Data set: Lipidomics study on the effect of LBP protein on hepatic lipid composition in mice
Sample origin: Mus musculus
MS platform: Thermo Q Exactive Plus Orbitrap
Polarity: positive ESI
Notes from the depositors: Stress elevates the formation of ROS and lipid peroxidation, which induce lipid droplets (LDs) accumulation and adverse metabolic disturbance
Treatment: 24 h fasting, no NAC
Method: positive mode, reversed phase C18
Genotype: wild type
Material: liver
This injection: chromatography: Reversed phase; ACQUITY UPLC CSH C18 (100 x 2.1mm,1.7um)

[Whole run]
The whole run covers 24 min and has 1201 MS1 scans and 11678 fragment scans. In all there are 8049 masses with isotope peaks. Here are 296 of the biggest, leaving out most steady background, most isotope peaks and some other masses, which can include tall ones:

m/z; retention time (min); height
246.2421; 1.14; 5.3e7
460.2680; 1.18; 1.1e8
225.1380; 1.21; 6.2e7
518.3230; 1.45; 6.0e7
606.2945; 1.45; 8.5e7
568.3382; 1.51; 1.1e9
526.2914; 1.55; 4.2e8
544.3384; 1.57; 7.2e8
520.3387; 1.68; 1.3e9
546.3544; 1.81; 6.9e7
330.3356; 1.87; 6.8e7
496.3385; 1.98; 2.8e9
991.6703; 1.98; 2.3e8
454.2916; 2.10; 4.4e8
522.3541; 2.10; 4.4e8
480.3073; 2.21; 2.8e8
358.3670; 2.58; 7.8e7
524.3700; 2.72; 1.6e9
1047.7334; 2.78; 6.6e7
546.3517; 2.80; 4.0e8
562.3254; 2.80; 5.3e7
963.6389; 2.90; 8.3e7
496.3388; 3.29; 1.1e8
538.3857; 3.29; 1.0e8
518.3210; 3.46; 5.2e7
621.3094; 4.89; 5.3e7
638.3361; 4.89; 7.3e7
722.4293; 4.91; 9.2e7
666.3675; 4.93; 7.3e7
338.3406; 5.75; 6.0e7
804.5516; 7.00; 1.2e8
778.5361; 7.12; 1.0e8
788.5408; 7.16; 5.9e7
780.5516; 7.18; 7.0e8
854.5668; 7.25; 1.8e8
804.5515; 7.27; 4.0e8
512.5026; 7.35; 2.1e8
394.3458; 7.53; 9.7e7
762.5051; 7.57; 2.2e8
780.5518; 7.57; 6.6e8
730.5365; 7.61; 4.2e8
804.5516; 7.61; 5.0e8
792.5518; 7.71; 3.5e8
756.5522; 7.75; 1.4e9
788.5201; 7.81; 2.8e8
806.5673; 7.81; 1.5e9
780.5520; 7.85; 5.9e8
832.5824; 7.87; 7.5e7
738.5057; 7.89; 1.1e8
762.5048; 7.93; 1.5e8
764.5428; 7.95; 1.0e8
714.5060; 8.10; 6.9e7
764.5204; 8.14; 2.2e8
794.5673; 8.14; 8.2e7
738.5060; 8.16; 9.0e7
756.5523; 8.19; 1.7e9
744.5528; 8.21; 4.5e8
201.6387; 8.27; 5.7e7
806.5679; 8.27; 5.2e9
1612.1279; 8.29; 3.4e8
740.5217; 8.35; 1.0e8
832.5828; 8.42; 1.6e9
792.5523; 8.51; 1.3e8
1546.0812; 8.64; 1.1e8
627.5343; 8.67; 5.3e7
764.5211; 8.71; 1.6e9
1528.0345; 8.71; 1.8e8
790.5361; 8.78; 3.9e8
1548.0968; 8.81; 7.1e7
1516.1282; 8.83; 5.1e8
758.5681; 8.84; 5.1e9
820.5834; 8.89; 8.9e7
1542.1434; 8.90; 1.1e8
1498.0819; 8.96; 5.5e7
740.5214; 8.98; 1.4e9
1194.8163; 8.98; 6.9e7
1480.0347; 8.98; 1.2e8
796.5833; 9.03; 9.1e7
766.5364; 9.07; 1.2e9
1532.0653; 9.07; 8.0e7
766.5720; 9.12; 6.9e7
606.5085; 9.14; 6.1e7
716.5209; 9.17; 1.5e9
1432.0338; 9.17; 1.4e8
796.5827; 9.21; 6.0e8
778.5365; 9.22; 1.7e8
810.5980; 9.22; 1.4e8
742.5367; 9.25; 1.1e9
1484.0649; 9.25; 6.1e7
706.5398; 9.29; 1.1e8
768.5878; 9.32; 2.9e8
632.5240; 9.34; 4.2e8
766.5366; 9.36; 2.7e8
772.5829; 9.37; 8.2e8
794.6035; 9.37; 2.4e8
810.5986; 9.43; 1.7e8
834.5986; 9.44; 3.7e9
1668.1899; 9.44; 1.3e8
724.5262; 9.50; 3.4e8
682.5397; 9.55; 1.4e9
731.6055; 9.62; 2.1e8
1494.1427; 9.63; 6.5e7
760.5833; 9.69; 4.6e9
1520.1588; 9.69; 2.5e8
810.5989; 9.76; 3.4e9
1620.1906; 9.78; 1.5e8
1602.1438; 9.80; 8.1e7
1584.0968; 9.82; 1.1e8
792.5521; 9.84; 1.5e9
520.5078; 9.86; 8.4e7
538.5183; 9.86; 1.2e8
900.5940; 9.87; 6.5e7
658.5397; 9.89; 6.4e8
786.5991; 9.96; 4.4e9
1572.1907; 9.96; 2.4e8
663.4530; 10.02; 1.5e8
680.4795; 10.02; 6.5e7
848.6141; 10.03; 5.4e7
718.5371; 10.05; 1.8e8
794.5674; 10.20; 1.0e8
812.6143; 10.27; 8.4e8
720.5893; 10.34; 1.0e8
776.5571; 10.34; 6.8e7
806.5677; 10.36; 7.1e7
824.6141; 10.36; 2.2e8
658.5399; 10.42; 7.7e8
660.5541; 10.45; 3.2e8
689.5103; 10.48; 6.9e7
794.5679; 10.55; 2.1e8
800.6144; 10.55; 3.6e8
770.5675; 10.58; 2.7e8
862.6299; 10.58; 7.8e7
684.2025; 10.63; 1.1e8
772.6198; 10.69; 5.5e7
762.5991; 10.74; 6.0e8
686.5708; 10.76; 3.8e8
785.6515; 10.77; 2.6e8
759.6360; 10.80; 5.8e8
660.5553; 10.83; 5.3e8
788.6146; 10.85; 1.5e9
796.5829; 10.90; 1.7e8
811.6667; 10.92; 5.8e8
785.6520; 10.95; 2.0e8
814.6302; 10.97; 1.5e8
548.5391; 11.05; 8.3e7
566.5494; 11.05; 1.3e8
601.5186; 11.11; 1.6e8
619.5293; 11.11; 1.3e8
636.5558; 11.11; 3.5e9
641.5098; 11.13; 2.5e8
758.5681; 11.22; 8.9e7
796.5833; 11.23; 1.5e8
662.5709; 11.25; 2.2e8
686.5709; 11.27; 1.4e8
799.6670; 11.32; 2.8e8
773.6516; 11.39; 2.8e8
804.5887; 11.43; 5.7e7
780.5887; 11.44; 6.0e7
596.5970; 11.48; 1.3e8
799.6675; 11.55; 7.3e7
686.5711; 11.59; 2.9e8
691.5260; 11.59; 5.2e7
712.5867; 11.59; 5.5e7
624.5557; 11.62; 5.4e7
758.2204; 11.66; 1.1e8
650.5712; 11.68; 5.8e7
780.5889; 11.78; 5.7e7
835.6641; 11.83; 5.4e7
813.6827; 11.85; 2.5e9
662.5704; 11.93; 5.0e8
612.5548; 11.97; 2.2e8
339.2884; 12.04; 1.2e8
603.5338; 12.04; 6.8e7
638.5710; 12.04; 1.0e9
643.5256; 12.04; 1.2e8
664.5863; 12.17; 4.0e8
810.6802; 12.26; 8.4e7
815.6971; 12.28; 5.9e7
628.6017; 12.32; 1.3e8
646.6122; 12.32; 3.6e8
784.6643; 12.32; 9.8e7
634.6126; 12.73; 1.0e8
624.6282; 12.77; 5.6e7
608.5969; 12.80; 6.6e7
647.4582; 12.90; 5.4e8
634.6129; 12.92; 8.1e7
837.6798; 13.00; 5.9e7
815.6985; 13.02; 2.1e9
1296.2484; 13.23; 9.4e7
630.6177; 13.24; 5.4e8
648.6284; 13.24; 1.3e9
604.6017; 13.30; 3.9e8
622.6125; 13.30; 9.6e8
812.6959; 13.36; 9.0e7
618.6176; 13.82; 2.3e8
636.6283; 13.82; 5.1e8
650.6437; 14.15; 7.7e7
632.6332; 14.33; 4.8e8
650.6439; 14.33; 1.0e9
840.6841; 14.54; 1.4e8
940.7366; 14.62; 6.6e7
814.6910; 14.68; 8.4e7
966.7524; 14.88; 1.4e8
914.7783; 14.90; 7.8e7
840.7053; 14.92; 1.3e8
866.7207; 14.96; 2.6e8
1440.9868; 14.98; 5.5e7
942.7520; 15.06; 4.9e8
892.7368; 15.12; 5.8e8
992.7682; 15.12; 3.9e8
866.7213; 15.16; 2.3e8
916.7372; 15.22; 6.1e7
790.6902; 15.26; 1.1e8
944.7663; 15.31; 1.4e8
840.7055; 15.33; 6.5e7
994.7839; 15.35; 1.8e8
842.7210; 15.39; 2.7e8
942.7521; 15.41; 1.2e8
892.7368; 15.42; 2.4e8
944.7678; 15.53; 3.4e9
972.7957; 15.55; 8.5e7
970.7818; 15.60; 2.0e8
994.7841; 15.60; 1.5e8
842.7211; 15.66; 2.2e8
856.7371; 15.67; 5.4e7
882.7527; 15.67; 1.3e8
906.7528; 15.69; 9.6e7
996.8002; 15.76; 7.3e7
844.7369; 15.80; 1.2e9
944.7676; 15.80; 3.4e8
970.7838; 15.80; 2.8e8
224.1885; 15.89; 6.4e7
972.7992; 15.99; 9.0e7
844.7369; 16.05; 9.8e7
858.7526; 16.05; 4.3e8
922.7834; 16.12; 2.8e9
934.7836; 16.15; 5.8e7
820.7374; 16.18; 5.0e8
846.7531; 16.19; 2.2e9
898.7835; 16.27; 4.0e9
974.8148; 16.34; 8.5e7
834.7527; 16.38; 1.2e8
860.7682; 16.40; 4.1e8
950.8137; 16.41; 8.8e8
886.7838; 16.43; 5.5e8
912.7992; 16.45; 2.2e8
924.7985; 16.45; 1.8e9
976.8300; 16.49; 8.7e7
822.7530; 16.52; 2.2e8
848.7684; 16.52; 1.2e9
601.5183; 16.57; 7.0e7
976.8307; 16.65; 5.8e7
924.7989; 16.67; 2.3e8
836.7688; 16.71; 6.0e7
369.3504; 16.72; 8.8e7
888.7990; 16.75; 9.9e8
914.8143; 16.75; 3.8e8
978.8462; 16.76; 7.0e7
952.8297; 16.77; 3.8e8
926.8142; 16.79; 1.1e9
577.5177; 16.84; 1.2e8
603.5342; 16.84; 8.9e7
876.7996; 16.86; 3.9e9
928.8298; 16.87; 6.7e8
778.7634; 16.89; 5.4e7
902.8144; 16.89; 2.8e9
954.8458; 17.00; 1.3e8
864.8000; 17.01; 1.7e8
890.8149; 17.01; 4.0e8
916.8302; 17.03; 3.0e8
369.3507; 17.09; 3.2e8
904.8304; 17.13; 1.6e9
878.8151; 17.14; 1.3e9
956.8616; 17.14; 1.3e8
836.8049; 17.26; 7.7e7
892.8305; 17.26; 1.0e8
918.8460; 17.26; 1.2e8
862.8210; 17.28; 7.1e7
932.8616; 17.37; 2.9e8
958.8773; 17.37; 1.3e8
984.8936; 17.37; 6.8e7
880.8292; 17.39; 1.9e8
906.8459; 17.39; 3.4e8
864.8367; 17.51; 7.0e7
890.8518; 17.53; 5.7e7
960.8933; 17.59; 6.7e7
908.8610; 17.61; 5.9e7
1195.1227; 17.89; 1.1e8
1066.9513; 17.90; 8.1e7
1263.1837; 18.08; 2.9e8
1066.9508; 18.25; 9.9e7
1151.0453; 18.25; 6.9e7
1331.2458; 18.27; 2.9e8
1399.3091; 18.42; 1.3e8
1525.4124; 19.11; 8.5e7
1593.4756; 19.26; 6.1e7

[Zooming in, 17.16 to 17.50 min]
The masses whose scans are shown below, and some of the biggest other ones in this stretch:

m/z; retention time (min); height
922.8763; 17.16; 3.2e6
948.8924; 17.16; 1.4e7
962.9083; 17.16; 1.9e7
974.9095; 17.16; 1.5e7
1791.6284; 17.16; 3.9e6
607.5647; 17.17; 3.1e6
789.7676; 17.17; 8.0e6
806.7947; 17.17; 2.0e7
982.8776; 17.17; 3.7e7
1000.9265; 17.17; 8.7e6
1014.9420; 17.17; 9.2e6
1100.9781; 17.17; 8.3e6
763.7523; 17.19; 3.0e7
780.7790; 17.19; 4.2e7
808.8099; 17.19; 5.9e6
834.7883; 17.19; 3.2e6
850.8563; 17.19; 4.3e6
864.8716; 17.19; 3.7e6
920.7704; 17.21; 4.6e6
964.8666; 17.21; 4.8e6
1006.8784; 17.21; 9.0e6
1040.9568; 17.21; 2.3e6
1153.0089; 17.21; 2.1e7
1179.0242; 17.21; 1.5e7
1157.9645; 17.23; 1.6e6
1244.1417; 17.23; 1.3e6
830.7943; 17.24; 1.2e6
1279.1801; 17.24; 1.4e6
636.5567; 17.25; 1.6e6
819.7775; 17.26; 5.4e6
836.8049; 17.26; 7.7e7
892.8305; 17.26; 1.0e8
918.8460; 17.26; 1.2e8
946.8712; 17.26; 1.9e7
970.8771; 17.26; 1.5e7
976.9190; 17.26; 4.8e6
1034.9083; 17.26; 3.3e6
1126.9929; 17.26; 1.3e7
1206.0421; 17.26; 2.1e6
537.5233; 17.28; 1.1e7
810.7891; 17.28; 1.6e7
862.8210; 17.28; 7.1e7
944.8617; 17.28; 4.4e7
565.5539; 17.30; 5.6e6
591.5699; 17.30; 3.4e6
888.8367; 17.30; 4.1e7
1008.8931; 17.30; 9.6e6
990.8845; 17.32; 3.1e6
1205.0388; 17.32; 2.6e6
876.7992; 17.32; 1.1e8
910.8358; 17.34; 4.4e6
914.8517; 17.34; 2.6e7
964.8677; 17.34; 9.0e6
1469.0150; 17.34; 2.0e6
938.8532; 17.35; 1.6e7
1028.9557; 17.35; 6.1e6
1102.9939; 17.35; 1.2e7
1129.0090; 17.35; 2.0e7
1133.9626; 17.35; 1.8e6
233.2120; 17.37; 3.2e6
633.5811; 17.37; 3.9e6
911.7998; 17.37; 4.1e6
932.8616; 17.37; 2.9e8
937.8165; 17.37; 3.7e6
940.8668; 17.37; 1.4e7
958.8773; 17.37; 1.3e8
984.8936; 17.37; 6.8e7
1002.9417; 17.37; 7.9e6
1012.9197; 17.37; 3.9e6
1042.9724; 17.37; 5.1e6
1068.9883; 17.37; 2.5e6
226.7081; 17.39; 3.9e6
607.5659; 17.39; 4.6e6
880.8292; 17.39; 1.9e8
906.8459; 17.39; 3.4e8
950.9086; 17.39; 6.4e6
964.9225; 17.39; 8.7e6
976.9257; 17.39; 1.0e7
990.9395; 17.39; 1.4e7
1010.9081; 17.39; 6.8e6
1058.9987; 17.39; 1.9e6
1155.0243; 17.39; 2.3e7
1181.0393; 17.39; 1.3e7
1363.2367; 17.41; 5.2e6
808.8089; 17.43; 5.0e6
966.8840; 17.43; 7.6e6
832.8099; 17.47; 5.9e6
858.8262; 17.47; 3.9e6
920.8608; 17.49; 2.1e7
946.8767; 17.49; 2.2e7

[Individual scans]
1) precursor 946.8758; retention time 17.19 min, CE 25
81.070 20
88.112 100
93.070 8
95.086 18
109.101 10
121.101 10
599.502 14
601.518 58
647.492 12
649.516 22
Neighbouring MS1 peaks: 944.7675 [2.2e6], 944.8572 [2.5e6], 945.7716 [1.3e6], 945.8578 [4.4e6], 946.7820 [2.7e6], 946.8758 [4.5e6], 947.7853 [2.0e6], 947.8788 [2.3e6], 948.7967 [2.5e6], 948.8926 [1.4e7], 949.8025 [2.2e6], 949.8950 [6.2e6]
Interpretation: Tentative composition C60H116NO6+. Likely class: Glycerolipids. This scan alone may not settle the call.
Peaks: m/z 121.101 C9H13+; m/z 109.101 C8H13+; m/z 95.086 C7H11+; m/z 93.070 C7H9+; m/z 81.070 C6H9+

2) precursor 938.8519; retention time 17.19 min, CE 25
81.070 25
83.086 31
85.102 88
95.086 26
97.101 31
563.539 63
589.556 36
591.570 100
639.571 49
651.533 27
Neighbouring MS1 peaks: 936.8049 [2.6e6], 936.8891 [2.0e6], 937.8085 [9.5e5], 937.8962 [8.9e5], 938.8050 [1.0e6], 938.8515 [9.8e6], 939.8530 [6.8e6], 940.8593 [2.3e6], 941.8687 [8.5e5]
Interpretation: Tentative composition C61H112NO5+.
Peaks: m/z 639.571 C43H75O3+; m/z 591.570 C39H75O3+; m/z 589.556 C39H73O3+; m/z 563.539 C37H71O3+; m/z 97.101 C7H13+; m/z 95.086 C7H11+; m/z 85.102 C6H13+; m/z 83.086 C6H11+; m/z 81.070 C6H9+

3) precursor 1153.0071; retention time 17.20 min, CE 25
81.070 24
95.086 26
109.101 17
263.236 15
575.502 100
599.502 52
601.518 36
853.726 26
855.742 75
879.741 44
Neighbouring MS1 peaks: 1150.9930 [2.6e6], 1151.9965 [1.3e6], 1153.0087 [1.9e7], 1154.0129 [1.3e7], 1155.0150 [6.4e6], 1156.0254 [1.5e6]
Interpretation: Tentative composition C73H134NO8+.
Peaks: m/z 879.741 C57H99O6+; m/z 855.742 C55H99O6+; m/z 853.726 C55H97O6+; m/z 263.236 C18H31O+; m/z 109.101 C8H13+; m/z 95.086 C7H11+; m/z 81.070 C6H9+

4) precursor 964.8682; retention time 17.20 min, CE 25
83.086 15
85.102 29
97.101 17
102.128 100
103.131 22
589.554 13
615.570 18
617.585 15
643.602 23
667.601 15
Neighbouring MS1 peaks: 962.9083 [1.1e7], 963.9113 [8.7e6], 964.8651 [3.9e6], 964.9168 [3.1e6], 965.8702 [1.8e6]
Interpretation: Tentative composition C63H114NO5+. Another ion of the same compound would help confirm this.
Peaks: m/z 667.601 C45H79O3+; m/z 643.602 C43H79O3+; m/z 617.585 C41H77O3+; m/z 615.570 C41H75O3+; m/z 589.554 C39H73O3+; m/z 102.128 C6H16N+; m/z 97.101 C7H13+; m/z 85.102 C6H13+; m/z 83.086 C6H11+

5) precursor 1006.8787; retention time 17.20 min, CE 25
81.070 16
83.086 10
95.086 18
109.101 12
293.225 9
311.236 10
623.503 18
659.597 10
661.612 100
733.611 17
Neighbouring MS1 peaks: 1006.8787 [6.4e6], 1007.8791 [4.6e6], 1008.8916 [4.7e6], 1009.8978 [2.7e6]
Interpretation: Tentative composition C65H116NO6+.
Peaks: m/z 733.611 C49H81O4+; m/z 661.612 C43H81O4+; m/z 659.597 C43H79O4+; m/z 623.503 C41H67O4+; m/z 109.101 C8H13+; m/z 95.086 C7H11+; m/z 83.086 C6H11+; m/z 81.070 C6H9+

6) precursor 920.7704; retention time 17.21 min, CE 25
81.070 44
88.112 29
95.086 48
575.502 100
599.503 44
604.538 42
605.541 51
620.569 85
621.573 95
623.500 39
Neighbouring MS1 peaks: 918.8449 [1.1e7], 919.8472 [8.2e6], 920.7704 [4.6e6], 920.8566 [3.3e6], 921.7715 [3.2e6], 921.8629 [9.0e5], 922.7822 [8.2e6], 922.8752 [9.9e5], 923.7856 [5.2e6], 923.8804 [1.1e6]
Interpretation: The ion is C59H102NO6+. Likely class: Glycerolipids.
Peaks: m/z 605.541 C38H71NO4+•; m/z 599.503 C39H67O4+; m/z 575.502 C37H67O4+; m/z 95.086 C7H11+; m/z 81.070 C6H9+

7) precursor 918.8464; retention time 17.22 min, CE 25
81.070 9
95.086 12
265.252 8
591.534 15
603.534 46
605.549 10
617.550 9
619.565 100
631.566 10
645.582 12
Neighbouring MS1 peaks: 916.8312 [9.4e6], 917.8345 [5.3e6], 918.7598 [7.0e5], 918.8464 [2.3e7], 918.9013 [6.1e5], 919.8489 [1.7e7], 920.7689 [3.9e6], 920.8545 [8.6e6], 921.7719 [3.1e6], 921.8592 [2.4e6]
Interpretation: [M+NH4]+ of TG 55:2, C58H108O6 (rule-based lipid annotation).
Peaks: m/z 645.582 C42H77O4+; m/z 631.566 C41H75O4+; m/z 619.565 C40H75O4+; m/z 617.550 C40H73O4+; m/z 605.549 C39H73O4+; m/z 603.534 C39H71O4+; m/z 591.534 C38H71O4+; m/z 265.252 C18H33O+; m/z 95.086 C7H11+; m/z 81.070 C6H9+

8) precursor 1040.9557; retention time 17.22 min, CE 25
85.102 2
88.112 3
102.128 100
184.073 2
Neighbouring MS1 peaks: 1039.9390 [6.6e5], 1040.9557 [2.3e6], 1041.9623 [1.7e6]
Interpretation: Tentative composition C67H126NO6+.

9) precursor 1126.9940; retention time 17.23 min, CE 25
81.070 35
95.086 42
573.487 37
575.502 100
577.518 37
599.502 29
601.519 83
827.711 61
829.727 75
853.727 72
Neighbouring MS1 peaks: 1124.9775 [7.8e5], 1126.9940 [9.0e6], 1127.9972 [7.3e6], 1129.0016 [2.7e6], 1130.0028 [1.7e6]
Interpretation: Small ions: 95.086 C7H11+, 81.070 C6H9+.

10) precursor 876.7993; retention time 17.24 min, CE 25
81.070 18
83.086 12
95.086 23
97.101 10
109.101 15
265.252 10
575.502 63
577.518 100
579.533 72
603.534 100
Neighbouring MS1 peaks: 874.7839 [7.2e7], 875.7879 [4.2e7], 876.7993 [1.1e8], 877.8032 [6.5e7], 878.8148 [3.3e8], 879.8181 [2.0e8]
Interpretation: triacylglycerol; TG 52:2; C55H102O6; [M+NH4]+.
Peaks: m/z 603.534 C39H71O4+; m/z 577.518 C37H69O4+; m/z 575.502 C37H67O4+; m/z 265.252 C18H33O+; m/z 109.101 C8H13+; m/z 97.101 C7H13+; m/z 95.086 C7H11+; m/z 83.086 C6H11+; m/z 81.070 C6H9+

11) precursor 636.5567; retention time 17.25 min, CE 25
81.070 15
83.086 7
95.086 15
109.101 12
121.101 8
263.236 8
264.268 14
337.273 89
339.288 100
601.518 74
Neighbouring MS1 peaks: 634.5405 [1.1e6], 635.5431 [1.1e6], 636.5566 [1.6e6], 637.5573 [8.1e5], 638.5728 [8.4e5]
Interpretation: [M+NH4]+ of DG 18:1_18:2, C39H70O5 (rule-based lipid annotation). Double-bond positions are not determined.
Peaks: m/z 601.518 C39H69O4+; m/z 337.273 C21H37O3+; m/z 264.268 C18H34N+; m/z 121.101 C9H13+; m/z 109.101 C8H13+; m/z 95.086 C7H11+; m/z 83.086 C6H11+; m/z 81.070 C6H9+

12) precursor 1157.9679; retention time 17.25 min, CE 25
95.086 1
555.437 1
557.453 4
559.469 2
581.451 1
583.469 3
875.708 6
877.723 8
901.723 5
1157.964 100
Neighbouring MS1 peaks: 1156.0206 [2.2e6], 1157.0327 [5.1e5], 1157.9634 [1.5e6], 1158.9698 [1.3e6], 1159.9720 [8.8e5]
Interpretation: Small ions: 95.086 C7H11+.

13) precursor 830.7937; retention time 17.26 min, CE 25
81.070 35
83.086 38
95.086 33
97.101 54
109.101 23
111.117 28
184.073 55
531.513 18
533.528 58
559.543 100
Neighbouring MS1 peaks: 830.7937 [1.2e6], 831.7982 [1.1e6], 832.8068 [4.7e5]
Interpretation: Small ions: 111.117 C8H15+, 109.101 C8H13+, 97.101 C7H13+, 95.086 C7H11+, 83.086 C6H11+, 81.070 C6H9+.

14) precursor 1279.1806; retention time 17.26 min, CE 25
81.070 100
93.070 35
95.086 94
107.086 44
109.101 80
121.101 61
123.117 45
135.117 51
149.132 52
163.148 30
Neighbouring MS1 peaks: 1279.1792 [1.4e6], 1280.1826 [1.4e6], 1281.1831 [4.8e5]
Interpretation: Small ions: 149.132 C11H17+, 135.117 C10H15+, 123.117 C9H15+, 121.101 C9H13+, 109.101 C8H13+, 107.086 C8H11+, 95.086 C7H11+, 93.070 C7H9+, 81.070 C6H9+.

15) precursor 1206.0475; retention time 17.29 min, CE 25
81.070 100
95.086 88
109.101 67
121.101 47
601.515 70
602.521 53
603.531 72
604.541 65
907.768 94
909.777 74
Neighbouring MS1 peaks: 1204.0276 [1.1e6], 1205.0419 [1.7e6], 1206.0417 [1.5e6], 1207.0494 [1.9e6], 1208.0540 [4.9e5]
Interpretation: Small ions: 121.101 C9H13+, 109.101 C8H13+, 95.086 C7H11+, 81.070 C6H9+.

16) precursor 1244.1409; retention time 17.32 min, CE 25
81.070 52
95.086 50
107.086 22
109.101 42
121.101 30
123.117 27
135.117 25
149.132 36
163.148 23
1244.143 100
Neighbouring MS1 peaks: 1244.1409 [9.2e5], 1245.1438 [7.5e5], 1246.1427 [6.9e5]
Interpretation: Small ions: 163.148 C12H19+, 149.132 C11H17+, 135.117 C10H15+, 123.117 C9H15+, 121.101 C9H13+, 109.101 C8H13+, 107.086 C8H11+, 95.086 C7H11+, 81.070 C6H9+.

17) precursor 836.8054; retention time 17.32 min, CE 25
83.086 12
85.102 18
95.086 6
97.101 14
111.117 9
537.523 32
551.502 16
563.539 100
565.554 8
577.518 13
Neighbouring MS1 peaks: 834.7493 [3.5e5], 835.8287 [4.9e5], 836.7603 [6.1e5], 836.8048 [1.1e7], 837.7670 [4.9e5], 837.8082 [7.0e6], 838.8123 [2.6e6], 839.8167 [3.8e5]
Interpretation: Tentative composition C53H106NO5+.
Peaks: m/z 565.554 C37H73O3+; m/z 563.539 C37H71O3+; m/z 537.523 C35H69O3+; m/z 111.117 C8H15+; m/z 97.101 C7H13+; m/z 95.086 C7H11+; m/z 85.102 C6H13+; m/z 83.086 C6H11+

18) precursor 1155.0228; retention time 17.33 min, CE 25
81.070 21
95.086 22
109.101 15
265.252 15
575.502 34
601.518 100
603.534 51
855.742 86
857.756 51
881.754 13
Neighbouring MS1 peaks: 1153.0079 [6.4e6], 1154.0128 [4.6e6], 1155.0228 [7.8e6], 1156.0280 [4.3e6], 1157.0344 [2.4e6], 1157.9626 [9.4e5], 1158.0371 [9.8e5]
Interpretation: The ion is C73H136NO8+.

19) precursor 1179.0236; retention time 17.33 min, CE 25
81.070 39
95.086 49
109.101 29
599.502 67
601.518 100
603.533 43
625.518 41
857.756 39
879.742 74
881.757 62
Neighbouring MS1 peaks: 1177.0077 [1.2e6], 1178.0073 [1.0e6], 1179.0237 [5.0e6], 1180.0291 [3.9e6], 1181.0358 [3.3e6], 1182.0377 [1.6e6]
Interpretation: Likely formula C75H132O8 ([M+NH4]+, ion C75H136NO8+).
Ranked candidates for C75H132O8 [M+NH4]+: CCC=CCC=CCC=CCCCCCCCC(=O)OC(COC(=O)CCCCCCCC=CCC=CCCCCC)COC(=O)CCCCCC(CCCCCCCCCCC)OC(=O)CCCCCCCC=CCCCCCCCC (in silico), p=0.08; CCC=CCC=CCC=CCCCCCCCC(=O)OC(CCCCCCCCCCCCC)CCCC(=O)OCC(COC(=O)CCCCCCCC=CCCCCCCCC)OC(=O)CCCCCCCC=CCC=CCCCCC (in silico), p=0.04; CCCCCC=CCC=CCCCCCCCC(=O)OCC(COC(=O)CCCCCCCC=CCC(CCCCCC)OC(=O)CCCCCCCC=CCCCCCCCC)OC(=O)CCCCCCCC=CCC=CCCCCC (in silico), p=0.03; none of these, p=0.85
Peaks: m/z 881.757 C57H101O6+; m/z 879.742 C57H99O6+; m/z 109.101 C8H13+; m/z 95.086 C7H11+; m/z 81.070 C6H9+

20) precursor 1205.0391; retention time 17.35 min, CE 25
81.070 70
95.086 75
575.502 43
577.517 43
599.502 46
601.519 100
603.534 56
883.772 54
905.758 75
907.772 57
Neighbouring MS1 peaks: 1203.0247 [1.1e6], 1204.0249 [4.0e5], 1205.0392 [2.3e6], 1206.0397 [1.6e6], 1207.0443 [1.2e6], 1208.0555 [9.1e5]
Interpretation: Small ions: 95.086 C7H11+, 81.070 C6H9+.

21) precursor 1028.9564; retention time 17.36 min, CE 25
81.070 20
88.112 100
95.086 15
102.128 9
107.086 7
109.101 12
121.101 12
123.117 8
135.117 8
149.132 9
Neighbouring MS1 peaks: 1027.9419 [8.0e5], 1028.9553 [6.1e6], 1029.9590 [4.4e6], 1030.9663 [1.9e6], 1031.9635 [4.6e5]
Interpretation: Tentative composition C66H126NO6+. This scan alone may not settle the call.
Peaks: m/z 149.132 C11H17+; m/z 135.117 C10H15+; m/z 123.117 C9H15+; m/z 121.101 C9H13+; m/z 109.101 C8H13+; m/z 107.086 C8H11+; m/z 95.086 C7H11+; m/z 81.070 C6H9+

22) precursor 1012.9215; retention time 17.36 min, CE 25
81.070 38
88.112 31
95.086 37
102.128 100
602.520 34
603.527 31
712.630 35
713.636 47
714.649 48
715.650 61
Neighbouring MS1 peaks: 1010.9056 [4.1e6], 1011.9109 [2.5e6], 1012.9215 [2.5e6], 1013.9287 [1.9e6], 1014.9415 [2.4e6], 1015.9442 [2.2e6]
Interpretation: Tentative composition C65H122NO6+.
Peaks: m/z 715.650 C46H85NO4+•; m/z 713.636 C46H83NO4+•; m/z 95.086 C7H11+; m/z 81.070 C6H9+

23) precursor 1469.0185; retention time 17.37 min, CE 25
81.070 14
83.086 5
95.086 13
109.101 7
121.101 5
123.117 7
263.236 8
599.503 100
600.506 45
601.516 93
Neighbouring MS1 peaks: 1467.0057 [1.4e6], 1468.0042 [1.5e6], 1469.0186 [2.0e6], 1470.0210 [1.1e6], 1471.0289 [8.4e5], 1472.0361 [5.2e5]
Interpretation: The ion is C81H148NO17P2+. Much of the strong signal is not assigned to this ion.

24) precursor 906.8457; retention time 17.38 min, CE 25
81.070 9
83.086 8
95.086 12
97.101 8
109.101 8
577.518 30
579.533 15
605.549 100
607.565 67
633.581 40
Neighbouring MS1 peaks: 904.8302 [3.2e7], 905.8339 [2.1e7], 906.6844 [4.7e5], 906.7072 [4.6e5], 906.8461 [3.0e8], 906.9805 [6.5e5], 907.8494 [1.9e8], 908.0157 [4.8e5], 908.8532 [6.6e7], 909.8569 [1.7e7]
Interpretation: triacylglycerol; TG 54:1; C57H108O6; [M+NH4]+.
Peaks: m/z 633.581 C41H77O4+; m/z 607.565 C39H75O4+; m/z 605.549 C39H73O4+; m/z 579.533 C37H71O4+; m/z 577.518 C37H69O4+; m/z 109.101 C8H13+; m/z 97.101 C7H13+; m/z 95.086 C7H11+; m/z 83.086 C6H11+; m/z 81.070 C6H9+

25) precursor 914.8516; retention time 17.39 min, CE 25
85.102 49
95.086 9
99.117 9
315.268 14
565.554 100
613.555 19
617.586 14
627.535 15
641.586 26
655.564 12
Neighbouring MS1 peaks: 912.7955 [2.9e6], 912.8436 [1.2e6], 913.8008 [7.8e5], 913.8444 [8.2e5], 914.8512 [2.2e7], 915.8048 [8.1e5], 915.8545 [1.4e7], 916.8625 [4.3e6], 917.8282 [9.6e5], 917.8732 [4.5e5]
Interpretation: Likely formula C59H108O5 ([M+NH4]+, ion C59H112NO5+). Likely class: Glycerolipids.
Peaks: m/z 641.586 C43H77O3+; m/z 617.586 C41H77O3+; m/z 613.555 C41H73O3+; m/z 565.554 C37H73O3+; m/z 315.268 C22H35O+; m/z 99.117 C7H15+; m/z 95.086 C7H11+; m/z 85.102 C6H13+

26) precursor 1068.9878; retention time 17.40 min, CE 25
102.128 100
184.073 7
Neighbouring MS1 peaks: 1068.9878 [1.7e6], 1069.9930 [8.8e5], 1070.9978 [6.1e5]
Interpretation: Tentative composition C69H130NO6+.

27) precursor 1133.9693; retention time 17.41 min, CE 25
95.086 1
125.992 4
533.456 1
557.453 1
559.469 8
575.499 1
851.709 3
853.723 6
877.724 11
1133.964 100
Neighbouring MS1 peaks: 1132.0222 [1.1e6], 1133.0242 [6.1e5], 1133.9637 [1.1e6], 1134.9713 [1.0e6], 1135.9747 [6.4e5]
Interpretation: Small ions: 95.086 C7H11+.

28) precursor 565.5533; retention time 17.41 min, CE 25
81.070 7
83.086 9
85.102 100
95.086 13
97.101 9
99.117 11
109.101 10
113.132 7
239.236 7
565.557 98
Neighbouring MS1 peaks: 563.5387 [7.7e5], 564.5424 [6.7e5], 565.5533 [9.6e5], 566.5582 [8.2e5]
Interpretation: Appears at about the same time as scan 25, which has this ion among its fragments, so it may be a piece formed before the scan. Going by this scan only: Tentative formulas, best first: C37H73O3+ 0.74. The first would be C37H72O3 as [M+H]+. Under C37H73O3+: assigned product ions: 113.132 C8H17+, 109.101 C8H13+, 99.117 C7H15+, 97.101 C7H13+, 95.086 C7H11+, 85.102 C6H13+, 83.086 C6H11+, 81.070 C6H9+.

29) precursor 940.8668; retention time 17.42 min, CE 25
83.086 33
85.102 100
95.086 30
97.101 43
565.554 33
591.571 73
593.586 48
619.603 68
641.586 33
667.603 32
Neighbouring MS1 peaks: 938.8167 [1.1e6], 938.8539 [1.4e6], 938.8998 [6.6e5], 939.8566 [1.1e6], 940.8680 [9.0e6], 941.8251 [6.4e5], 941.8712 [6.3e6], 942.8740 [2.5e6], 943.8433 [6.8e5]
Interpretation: Tentative composition C61H114NO5+.
Peaks: m/z 667.603 C45H79O3+; m/z 641.586 C43H77O3+; m/z 619.603 C41H79O3+; m/z 593.586 C39H77O3+; m/z 591.571 C39H75O3+; m/z 565.554 C37H73O3+; m/z 97.101 C7H13+; m/z 95.086 C7H11+; m/z 85.102 C6H13+; m/z 83.086 C6H11+

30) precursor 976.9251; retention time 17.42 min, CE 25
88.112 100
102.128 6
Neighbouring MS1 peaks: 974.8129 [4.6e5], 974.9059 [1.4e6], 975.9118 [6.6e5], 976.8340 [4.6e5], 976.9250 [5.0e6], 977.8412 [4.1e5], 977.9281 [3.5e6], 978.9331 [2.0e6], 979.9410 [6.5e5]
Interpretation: Tentative composition C62H122NO6+. This scan alone may not settle the call.

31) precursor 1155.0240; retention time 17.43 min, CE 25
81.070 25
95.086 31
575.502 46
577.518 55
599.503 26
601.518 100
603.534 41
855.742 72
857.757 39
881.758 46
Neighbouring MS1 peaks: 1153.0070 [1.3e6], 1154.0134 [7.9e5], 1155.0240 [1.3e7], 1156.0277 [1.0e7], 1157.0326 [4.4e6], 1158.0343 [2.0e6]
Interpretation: The ion is C73H136NO8+. Likely class: Glycerolipids.
Peaks: m/z 881.758 C57H101O6+; m/z 857.757 C55H101O6+; m/z 855.742 C55H99O6+; m/z 95.086 C7H11+; m/z 81.070 C6H9+

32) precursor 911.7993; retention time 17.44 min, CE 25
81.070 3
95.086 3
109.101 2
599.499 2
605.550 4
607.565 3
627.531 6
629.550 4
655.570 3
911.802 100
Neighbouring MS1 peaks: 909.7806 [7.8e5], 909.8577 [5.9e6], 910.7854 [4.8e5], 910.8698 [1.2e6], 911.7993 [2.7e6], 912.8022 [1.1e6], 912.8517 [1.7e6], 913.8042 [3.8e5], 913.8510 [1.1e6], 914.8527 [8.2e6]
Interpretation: Comes out with scan 24, and together they fit one molecule, C57H108O6, as [M+NH4]+ there and [M+Na]+ here. The ion is then C57H108NaO6+.
Peaks: m/z 911.802 precursor; m/z 627.531 C39H72NaO4+; m/z 109.101 C8H13+; m/z 95.086 C7H11+; m/z 81.070 C6H9+

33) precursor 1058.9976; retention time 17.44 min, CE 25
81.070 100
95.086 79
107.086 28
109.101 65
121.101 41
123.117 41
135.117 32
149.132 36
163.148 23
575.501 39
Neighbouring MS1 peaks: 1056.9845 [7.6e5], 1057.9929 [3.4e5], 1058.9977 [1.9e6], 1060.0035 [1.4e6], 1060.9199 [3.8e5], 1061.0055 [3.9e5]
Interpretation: Tentative composition C68H130NO6+.

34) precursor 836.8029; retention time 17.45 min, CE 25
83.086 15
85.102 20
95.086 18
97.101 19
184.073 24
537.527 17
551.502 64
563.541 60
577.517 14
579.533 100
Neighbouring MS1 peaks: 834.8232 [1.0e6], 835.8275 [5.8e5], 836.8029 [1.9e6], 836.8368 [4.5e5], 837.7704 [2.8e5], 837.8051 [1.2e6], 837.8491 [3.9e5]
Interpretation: Tentative composition C53H106NO5+.
Peaks: m/z 579.533 C37H71O4+; m/z 563.541 C37H71O3+; m/z 551.502 C35H67O4+; m/z 537.527 C35H69O3+; m/z 97.101 C7H13+; m/z 95.086 C7H11+; m/z 85.102 C6H13+; m/z 83.086 C6H11+

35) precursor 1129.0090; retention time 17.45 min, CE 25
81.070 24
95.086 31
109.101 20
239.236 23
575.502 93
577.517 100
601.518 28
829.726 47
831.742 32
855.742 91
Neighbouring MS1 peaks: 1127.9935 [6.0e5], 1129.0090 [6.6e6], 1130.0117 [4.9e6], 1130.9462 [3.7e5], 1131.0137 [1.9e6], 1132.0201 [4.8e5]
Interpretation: Small ions: 109.101 C8H13+, 95.086 C7H11+, 81.070 C6H9+. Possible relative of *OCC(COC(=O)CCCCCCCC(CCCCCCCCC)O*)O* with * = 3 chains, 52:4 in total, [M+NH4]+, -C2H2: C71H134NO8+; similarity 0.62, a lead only.

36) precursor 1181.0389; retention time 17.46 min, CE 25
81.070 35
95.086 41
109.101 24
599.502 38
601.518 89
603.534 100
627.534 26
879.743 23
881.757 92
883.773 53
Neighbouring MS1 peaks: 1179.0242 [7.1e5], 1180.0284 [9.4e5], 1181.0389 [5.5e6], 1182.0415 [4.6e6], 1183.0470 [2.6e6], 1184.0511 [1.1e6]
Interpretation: Likely formula C75H134O8 ([M+NH4]+, ion C75H138NO8+). Likely class: Glycerolipids.
Ranked candidates for C75H134O8 [M+NH4]+: CCCCCC=CCC=CCCCCCCCC(=O)OC(CCCCCCCCCCC)CCCCCC(=O)OCC(COC(=O)CCCCCCCC=CCCCCCCCC)OC(=O)CCCCCCCC=CCC=CCCCCC (in silico), p=0.14; none of these, p=0.86
Peaks: m/z 883.773 C57H103O6+; m/z 881.757 C57H101O6+; m/z 879.743 C57H99O6+; m/z 109.101 C8H13+; m/z 95.086 C7H11+; m/z 81.070 C6H9+

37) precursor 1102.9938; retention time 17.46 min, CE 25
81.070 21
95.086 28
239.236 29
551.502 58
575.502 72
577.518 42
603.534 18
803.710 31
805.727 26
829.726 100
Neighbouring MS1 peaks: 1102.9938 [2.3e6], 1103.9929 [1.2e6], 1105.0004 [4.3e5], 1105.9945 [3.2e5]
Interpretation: Tentative composition C69H132NO8+.
Peaks: m/z 829.726 C53H97O6+; m/z 805.727 C51H97O6+; m/z 803.710 C51H95O6+; m/z 239.236 C16H31O+; m/z 95.086 C7H11+; m/z 81.070 C6H9+

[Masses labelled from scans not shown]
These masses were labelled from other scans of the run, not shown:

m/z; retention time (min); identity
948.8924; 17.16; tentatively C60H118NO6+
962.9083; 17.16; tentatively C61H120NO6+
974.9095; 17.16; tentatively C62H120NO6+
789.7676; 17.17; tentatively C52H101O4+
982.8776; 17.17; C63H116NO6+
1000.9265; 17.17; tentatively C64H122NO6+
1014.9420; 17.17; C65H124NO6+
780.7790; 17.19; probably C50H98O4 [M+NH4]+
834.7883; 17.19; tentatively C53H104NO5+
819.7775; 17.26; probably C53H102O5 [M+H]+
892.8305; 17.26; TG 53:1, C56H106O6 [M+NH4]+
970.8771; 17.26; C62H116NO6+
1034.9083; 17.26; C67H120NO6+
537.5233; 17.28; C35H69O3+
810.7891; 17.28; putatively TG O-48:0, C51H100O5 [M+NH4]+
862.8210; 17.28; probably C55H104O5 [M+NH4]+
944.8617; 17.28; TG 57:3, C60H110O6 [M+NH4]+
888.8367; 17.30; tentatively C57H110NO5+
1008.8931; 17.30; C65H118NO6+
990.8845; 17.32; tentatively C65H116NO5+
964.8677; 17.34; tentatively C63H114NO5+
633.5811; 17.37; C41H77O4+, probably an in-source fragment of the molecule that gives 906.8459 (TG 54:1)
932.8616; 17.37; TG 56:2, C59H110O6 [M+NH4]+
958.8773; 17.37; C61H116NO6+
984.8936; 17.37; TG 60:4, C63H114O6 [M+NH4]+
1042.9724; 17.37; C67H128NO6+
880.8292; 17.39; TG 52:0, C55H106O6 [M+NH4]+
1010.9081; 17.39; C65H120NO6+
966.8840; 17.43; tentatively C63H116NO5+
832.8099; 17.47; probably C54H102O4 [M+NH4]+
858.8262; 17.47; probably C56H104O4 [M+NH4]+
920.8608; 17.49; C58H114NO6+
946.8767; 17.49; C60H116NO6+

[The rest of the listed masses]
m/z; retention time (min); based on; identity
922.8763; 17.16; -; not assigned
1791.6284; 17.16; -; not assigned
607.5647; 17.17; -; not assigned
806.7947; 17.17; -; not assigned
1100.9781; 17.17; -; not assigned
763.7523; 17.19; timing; probably [M+H]+ of the molecule that gives 780.7790 (C50H98O4)
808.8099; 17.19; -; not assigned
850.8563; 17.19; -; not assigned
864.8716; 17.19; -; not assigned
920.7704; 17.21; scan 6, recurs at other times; C59H102NO6+ (perhaps background, or a peak's tail)
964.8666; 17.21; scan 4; tentatively C63H114NO5+
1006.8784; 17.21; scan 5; tentatively C65H116NO6+
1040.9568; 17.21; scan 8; tentatively C67H126NO6+
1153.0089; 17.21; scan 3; tentatively C73H134NO8+
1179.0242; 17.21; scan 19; probably C75H132O8 [M+NH4]+
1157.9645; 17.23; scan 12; not assigned
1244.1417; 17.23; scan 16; not assigned
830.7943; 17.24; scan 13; not assigned
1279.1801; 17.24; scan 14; not assigned
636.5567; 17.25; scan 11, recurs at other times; DG 18:1_18:2, C39H70O5 [M+NH4]+ (perhaps background, or a peak's tail)
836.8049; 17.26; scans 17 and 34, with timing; probably [M+NH4]+ of the molecule that gives 819.7775 (C53H102O5)
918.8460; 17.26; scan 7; TG 55:2, C58H108O6 [M+NH4]+
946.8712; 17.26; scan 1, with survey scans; probably an isotope peak of 944.8617, and not the ion that its scan alone suggests
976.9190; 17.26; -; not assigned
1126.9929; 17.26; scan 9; not assigned
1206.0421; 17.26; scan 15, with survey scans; probably an isotope peak of 1205.0388
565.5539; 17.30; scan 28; not assigned
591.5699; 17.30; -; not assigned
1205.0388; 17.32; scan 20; not assigned
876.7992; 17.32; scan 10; TG 52:2, C55H102O6 [M+NH4]+
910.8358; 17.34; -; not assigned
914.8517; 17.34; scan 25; probably C59H108O5 [M+NH4]+
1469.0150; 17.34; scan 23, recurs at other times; probably C81H148NO17P2+ (the spectrum may be mixed) (perhaps background, or a peak's tail)
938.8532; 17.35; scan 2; tentatively C61H112NO5+
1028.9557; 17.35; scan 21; tentatively C66H126NO6+
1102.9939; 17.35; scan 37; tentatively C69H132NO8+
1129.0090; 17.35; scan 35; not assigned
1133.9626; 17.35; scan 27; not assigned
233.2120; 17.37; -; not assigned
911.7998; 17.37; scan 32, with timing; probably [M+Na]+ of the molecule that gives 906.8459 (TG 54:1)
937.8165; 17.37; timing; probably [M+Na]+ of the molecule that gives 932.8616 (TG 56:2)
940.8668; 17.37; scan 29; tentatively C61H114NO5+
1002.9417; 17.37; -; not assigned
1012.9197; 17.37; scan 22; tentatively C65H122NO6+
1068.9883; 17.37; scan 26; tentatively C69H130NO6+
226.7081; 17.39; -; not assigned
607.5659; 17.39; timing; probably an in-source fragment of the molecule that gives 906.8459 (TG 54:1)
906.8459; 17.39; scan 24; TG 54:1, C57H108O6 [M+NH4]+
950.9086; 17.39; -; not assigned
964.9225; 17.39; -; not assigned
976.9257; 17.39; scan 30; tentatively C62H122NO6+
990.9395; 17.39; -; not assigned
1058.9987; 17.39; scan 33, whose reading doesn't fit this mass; not assigned
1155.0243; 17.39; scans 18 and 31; probably C73H136NO8+
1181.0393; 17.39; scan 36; probably C75H134O8 [M+NH4]+
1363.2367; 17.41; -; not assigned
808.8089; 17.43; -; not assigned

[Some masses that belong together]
- At 17.19 min, 2 masses probably come from one molecule, C50H98O4: 780.7790 [M+NH4]+ and 763.7523 [M+H]+.
- At 17.26 min, 2 masses probably come from one molecule, C53H102O5: 819.7775 [M+H]+ and 836.8049 [M+NH4]+.
- At 17.37 min, 2 masses probably come from one molecule, TG 56:2 (C59H110O6): 932.8616 [M+NH4]+ and 937.8165 [M+Na]+.
- At 17.39 min, 4 masses probably come from one molecule, TG 54:1 (C57H108O6): 906.8459 [M+NH4]+, 911.7998 [M+Na]+, 607.5659 fragment and 633.5811 fragment.